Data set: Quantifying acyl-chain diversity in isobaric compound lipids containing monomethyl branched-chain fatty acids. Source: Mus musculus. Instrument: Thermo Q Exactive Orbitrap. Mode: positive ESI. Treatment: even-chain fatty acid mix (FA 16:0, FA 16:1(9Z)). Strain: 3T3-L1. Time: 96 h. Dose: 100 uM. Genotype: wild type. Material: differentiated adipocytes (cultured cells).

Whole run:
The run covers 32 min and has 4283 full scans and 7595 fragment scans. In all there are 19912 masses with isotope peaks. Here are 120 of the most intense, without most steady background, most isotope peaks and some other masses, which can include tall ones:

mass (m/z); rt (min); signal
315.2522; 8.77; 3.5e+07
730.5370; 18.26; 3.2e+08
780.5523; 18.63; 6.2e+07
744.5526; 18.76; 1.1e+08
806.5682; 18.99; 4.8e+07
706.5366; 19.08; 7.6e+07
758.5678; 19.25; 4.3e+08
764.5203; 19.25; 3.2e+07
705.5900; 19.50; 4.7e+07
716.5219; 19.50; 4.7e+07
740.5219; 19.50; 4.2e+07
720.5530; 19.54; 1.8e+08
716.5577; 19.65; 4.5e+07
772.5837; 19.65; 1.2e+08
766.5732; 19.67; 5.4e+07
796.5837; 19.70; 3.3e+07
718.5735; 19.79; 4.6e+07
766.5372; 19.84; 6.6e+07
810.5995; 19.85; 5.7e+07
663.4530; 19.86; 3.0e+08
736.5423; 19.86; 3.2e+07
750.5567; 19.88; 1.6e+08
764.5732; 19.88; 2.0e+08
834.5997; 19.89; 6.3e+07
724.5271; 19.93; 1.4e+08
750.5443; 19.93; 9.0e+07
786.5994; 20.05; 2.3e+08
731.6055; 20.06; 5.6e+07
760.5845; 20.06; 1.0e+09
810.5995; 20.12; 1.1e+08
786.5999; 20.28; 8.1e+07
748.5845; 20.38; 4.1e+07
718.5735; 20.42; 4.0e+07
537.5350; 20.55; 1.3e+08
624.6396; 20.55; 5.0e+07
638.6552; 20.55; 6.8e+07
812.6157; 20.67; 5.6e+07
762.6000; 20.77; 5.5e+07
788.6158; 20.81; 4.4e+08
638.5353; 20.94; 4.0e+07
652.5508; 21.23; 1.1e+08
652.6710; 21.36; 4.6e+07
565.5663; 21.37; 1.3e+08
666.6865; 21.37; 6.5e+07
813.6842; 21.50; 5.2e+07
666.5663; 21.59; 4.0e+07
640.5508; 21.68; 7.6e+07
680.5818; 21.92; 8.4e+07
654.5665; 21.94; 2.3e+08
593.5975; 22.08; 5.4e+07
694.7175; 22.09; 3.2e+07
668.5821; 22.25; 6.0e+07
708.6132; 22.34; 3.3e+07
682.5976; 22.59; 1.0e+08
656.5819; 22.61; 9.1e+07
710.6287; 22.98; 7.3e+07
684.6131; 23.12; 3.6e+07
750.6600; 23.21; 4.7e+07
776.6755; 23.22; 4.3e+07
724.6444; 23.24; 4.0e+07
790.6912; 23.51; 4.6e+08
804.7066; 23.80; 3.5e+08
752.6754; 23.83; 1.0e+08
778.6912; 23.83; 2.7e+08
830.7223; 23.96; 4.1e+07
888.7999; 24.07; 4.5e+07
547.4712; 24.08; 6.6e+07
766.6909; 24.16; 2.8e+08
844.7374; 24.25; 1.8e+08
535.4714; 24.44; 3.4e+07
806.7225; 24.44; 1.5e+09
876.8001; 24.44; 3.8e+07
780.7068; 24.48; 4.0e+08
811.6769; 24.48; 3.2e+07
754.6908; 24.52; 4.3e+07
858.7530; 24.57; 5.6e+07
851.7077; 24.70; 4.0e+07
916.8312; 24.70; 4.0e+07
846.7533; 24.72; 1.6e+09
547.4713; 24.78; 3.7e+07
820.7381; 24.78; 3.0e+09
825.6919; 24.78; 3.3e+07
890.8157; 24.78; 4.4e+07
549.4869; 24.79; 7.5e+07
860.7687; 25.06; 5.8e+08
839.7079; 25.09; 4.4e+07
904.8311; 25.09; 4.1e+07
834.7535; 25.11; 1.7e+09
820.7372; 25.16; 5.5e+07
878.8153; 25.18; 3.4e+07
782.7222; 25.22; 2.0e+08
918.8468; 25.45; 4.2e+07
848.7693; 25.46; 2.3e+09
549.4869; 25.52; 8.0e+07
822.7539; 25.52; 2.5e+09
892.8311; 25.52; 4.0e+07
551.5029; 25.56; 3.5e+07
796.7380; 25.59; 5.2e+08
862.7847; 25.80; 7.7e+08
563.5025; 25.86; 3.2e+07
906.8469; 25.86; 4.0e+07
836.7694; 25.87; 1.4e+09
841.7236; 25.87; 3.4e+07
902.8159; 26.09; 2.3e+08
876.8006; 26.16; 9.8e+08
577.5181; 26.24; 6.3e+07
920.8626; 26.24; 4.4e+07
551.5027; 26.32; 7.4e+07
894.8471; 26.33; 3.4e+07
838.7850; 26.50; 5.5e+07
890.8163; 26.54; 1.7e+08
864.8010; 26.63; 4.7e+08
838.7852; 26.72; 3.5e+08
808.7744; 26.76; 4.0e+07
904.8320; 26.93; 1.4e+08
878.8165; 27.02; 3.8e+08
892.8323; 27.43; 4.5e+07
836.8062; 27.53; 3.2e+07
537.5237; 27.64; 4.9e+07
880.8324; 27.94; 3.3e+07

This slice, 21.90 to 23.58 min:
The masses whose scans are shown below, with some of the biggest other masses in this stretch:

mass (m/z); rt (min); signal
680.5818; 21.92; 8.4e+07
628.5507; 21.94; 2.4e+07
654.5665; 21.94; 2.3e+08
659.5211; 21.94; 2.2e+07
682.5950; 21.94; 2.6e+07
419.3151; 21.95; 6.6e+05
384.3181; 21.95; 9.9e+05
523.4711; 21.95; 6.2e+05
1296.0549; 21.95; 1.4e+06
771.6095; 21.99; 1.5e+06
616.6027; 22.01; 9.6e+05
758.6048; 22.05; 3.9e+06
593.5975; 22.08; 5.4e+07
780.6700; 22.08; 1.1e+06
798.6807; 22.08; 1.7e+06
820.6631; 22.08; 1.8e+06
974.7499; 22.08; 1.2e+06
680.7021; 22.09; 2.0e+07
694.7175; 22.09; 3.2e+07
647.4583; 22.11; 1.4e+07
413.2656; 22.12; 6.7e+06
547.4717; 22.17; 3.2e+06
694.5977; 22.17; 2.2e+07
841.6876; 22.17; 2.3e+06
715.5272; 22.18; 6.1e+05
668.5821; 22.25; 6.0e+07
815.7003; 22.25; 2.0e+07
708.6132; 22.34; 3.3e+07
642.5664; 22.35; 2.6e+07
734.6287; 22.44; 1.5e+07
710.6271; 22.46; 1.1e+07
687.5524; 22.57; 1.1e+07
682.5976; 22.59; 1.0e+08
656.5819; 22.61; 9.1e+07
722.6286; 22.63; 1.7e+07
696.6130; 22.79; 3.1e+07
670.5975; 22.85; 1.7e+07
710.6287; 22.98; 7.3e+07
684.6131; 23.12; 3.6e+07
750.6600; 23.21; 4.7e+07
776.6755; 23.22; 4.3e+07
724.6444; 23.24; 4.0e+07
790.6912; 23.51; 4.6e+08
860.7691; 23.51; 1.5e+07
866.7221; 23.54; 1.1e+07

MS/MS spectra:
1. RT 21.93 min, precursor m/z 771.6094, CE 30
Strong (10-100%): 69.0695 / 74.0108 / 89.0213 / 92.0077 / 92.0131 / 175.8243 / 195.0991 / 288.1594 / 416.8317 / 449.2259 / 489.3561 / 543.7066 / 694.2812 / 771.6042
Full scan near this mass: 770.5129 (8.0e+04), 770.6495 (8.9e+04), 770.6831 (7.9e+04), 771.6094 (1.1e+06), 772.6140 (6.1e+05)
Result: Ion formula probably C46H84NaO7+. This ion alone may not settle the call.

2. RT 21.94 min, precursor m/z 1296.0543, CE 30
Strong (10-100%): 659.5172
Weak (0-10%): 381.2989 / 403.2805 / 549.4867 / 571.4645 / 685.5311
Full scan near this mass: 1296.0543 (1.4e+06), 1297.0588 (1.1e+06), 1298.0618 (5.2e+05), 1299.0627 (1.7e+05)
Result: Ion formula C78H144NaO12+; adduct and structure open. This ion alone may not settle the call. Some main peaks are unassigned, so the spectrum may be mixed.

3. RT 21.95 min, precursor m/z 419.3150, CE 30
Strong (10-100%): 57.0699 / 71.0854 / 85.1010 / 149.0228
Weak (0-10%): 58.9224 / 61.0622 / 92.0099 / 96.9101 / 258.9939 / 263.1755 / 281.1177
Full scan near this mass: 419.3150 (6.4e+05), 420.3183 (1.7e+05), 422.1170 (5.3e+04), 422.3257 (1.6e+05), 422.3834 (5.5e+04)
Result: Ion formula C26H43O4+; adduct and structure open. (p = 1.00). Class: Benzene and substituted derivatives.
Peaks: m/z 57.0699 C4H9+ | m/z 71.0854 C5H11+ | m/z 85.1010 C6H13+ | m/z 149.0228 C8H5O3+

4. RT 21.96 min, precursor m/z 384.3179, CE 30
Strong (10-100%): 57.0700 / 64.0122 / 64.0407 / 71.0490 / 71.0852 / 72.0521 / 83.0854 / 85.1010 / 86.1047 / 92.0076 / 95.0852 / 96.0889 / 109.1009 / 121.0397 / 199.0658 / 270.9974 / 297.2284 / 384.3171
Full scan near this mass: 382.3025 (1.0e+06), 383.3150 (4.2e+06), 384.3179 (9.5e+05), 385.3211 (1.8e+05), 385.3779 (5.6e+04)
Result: Ion formula probably C23H43O4+.

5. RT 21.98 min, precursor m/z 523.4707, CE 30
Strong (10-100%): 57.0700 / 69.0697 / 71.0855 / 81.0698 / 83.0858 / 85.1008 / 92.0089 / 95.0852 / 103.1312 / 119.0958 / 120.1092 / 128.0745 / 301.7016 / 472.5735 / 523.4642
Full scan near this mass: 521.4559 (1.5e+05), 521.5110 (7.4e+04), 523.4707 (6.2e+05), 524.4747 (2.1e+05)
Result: Ion formula probably C33H63O4+.
Peaks: m/z 57.0700 C4H9+ | m/z 69.0697 C5H9+ | m/z 71.0855 C5H11+ | m/z 81.0698 C6H9+ | m/z 83.0858 C6H11+ | m/z 85.1008 C6H13+ | m/z 95.0852 C7H11+

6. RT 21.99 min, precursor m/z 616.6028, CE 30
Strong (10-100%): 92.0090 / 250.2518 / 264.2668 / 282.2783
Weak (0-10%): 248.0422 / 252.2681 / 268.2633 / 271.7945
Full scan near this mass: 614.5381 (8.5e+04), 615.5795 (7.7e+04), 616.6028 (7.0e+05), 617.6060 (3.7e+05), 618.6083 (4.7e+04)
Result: Lipid: Cer 41:2;O2 (C41H79NO3, [M+H-H2O]+).
Peaks: m/z 250.2518 C17H32N+ | m/z 252.2681 C17H34N+ | m/z 268.2633 C17H34NO+ | m/z 282.2783 C18H36NO+

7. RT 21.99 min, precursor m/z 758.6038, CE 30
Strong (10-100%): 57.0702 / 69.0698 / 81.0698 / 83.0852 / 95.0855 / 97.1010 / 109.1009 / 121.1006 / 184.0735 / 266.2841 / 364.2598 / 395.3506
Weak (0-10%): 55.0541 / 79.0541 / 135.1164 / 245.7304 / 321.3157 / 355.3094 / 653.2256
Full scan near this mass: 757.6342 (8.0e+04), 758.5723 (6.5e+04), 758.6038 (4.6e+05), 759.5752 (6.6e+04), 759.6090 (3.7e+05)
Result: Ion C43H85NO7P+, likely [M+H]+ of C43H84NO7P; structure open. (p = 0.96).
Peaks: m/z 55.0541 C4H7+ | m/z 57.0702 C4H9+ | m/z 69.0698 C5H9+ | m/z 79.0541 C6H7+ | m/z 81.0698 C6H9+ | m/z 83.0852 C6H11+ | m/z 95.0855 C7H11+ | m/z 97.1010 C7H13+ | m/z 109.1009 C8H13+ | m/z 121.1006 C9H13+ | m/z 135.1164 C10H15+ | m/z 184.0735 C5H15NO4P+ | m/z 266.2841 C18H36N+ | m/z 364.2598 C18H39NO4P+ | m/z 395.3506 C25H47O3+

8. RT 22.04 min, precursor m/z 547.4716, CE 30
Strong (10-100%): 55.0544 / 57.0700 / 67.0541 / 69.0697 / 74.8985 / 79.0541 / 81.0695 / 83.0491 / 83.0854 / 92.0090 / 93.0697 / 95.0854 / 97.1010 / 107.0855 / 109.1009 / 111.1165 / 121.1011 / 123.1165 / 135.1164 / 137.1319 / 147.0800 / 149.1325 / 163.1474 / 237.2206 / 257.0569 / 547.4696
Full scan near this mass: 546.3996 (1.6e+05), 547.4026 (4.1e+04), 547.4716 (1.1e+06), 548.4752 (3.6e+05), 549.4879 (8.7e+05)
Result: Ion formula C35H63O4+; adduct and structure open. (p = 0.99). Class: Glycerolipids.
Peaks: m/z 55.0544 C4H7+ | m/z 57.0700 C4H9+ | m/z 67.0541 C5H7+ | m/z 69.0697 C5H9+ | m/z 79.0541 C6H7+ | m/z 81.0695 C6H9+ | m/z 83.0491 C5H7O+ | m/z 83.0854 C6H11+ | m/z 93.0697 C7H9+ | m/z 95.0854 C7H11+ | m/z 97.1010 C7H13+ | m/z 107.0855 C8H11+ | m/z 109.1009 C8H13+ | m/z 111.1165 C8H15+ | m/z 121.1011 C9H13+ | m/z 123.1165 C9H15+ | m/z 135.1164 C10H15+ | m/z 137.1319 C10H17+ | m/z 147.0800 C10H11O+ | m/z 149.1325 C11H17+ | m/z 163.1474 C12H19+ | m/z 237.2206 C16H29O+ | m/z 547.4696 C35H63O4+ precursor

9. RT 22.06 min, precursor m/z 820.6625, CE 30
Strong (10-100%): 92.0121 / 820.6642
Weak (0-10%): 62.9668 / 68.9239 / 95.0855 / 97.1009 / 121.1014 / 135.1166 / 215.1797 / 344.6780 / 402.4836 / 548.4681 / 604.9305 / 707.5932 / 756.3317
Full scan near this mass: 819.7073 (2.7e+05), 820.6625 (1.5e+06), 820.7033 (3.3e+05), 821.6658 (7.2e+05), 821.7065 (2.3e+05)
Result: Lipid HexCer 41:1;O2 (C47H91NO8, [M+Na]+); chains and positions are not fixed. This ion alone may not settle the call. (p = 0.91).
Peaks: m/z 95.0855 C7H11+ | m/z 97.1009 C7H13+ | m/z 121.1014 C9H13+ | m/z 135.1166 C10H15+ | m/z 215.1797 C16H23+ | m/z 820.6642 C47H91NNaO8+ precursor

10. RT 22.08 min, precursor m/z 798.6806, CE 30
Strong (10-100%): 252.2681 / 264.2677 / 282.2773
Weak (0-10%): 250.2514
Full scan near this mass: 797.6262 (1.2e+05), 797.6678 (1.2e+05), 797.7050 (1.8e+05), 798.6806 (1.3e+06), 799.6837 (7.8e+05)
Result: Comes out with scan 9, and together they fit one molecule, C47H91NO8, as [M+Na]+ there and [M+H]+ here. Lipid: HexCer 18:1;O2/23:0 (C47H91NO8, [M+H]+).
Peaks: m/z 250.2514 C17H32N+ | m/z 252.2681 C17H34N+ | m/z 264.2677 C18H34N+ | m/z 282.2773 C18H36NO+

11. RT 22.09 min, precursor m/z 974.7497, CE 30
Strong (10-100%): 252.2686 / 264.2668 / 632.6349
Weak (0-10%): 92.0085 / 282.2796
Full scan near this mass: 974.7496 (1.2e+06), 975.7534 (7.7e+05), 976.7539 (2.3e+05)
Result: Ion formula C54H104NO13+; adduct and structure open.

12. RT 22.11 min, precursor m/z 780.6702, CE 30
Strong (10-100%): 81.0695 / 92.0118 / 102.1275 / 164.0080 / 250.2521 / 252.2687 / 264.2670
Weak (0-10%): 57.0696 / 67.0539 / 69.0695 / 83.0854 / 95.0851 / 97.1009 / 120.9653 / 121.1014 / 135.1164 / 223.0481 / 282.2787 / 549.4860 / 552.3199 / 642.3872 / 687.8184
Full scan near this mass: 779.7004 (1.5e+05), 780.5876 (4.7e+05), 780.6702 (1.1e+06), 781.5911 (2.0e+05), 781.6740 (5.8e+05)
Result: Lipid HexCer 41:1;O2 (C47H91NO8, [M+H-H2O]+); chains and positions are not fixed. (p = 0.94).
Peaks: m/z 57.0696 C4H9+ | m/z 67.0539 C5H7+ | m/z 69.0695 C5H9+ | m/z 81.0695 C6H9+ | m/z 83.0854 C6H11+ | m/z 95.0851 C7H11+ | m/z 97.1009 C7H13+ | m/z 102.1275 C6H16N+ | m/z 121.1014 C9H13+ | m/z 135.1164 C10H15+ | m/z 250.2521 C17H32N+ | m/z 252.2687 C17H34N+ | m/z 264.2670 C18H34N+ | m/z 282.2787 C18H36NO+ | m/z 549.4860 C35H65O4+

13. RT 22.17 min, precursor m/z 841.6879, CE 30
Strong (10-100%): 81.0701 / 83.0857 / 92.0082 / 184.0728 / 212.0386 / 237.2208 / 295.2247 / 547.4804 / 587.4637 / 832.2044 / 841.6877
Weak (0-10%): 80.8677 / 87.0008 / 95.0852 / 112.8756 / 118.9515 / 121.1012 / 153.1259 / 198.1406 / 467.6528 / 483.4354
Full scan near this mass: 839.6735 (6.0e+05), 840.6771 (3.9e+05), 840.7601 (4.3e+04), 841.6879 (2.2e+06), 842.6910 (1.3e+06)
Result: Fragments with one fitting formula: 121.1012 C9H13+, 95.0852 C7H11+, 83.0857 C6H11+, 81.0701 C6H9+.

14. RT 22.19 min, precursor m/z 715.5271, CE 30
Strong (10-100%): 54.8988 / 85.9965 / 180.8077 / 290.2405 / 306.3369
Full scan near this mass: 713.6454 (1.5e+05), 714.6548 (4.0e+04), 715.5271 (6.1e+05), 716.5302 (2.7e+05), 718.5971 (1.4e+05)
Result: Ion formula probably C42H76KO6+. This ion alone may not settle the call. Some main peaks are unassigned, so the spectrum may be mixed.

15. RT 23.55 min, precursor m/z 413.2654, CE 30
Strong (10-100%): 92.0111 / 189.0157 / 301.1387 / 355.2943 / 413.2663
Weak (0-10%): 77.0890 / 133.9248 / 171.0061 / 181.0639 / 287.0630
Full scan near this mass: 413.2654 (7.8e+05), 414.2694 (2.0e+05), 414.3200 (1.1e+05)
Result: Ion formula C24H38NaO4+; adduct and structure open.

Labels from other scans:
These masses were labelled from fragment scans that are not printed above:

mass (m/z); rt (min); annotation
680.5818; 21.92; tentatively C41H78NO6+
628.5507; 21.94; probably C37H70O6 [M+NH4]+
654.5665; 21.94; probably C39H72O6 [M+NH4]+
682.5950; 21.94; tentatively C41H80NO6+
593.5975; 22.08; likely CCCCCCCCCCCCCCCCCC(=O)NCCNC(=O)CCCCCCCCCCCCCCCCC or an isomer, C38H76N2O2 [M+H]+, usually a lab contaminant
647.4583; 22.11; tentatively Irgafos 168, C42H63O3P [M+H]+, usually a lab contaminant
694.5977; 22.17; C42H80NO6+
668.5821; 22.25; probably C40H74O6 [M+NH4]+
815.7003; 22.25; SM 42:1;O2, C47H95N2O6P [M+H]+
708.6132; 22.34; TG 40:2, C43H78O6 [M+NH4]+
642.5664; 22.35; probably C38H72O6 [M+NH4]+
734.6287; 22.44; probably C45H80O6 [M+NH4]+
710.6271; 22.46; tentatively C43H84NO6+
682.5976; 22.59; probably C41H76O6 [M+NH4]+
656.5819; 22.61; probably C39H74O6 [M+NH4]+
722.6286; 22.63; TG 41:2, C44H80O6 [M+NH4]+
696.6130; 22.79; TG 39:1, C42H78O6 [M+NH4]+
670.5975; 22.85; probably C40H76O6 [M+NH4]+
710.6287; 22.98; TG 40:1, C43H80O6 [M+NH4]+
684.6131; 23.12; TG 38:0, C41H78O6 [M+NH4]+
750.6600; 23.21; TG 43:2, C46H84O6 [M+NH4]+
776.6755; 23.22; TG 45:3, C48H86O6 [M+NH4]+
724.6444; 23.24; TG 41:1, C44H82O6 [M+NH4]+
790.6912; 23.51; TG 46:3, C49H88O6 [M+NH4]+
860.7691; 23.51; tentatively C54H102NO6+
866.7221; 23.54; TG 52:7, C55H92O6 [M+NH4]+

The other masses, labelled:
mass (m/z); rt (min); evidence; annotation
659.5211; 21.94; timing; probably [M+Na]+ of the molecule that gives 654.5665 (C39H72O6)
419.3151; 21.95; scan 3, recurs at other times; C26H43O4+ (perhaps background, or a peak's tail)
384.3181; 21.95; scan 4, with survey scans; probably an isotope peak of 383.3150
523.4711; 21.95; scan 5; tentatively C33H63O4+
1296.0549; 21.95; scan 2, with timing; probably [2M+Na]+ of the molecule that gives 654.5665 (C39H72O6)
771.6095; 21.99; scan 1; tentatively C46H84NaO7+
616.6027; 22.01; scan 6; Cer 41:2;O2, C41H79NO3 [M+H-H2O]+
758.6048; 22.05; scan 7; probably C43H84NO7P [M+H]+
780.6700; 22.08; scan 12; HexCer 41:1;O2, C47H91NO8 [M+H-H2O]+
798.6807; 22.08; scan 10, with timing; probably [M+H]+ of the molecule that gives 820.6631 (likely HexCer 41:1;O2)
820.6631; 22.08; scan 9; likely HexCer 41:1;O2, C47H91NO8 [M+Na]+
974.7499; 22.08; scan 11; probably C54H104NO13+
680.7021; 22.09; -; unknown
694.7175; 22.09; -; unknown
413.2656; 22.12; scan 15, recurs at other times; probably C24H38NaO4+ (perhaps background, or a peak's tail)
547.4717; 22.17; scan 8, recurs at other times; C35H63O4+ (perhaps background, or a peak's tail)
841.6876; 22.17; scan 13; unknown
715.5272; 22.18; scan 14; tentatively C42H76KO6+ (the spectrum may be mixed)
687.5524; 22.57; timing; probably [M+Na]+ of the molecule that gives 682.5976 (C41H76O6)

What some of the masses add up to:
- At 21.94 min, 3 masses probably come from one molecule, C39H72O6: 654.5665 [M+NH4]+, 659.5211 [M+Na]+ and 1296.0549 [2M+Na]+.
- At 22.08 min, 2 masses probably come from one molecule, likely HexCer 41:1;O2 (C47H91NO8): 820.6631 [M+Na]+ and 798.6807 [M+H]+.
- At 22.59 min, 2 masses probably come from one molecule, C41H76O6: 682.5976 [M+NH4]+ and 687.5524 [M+Na]+.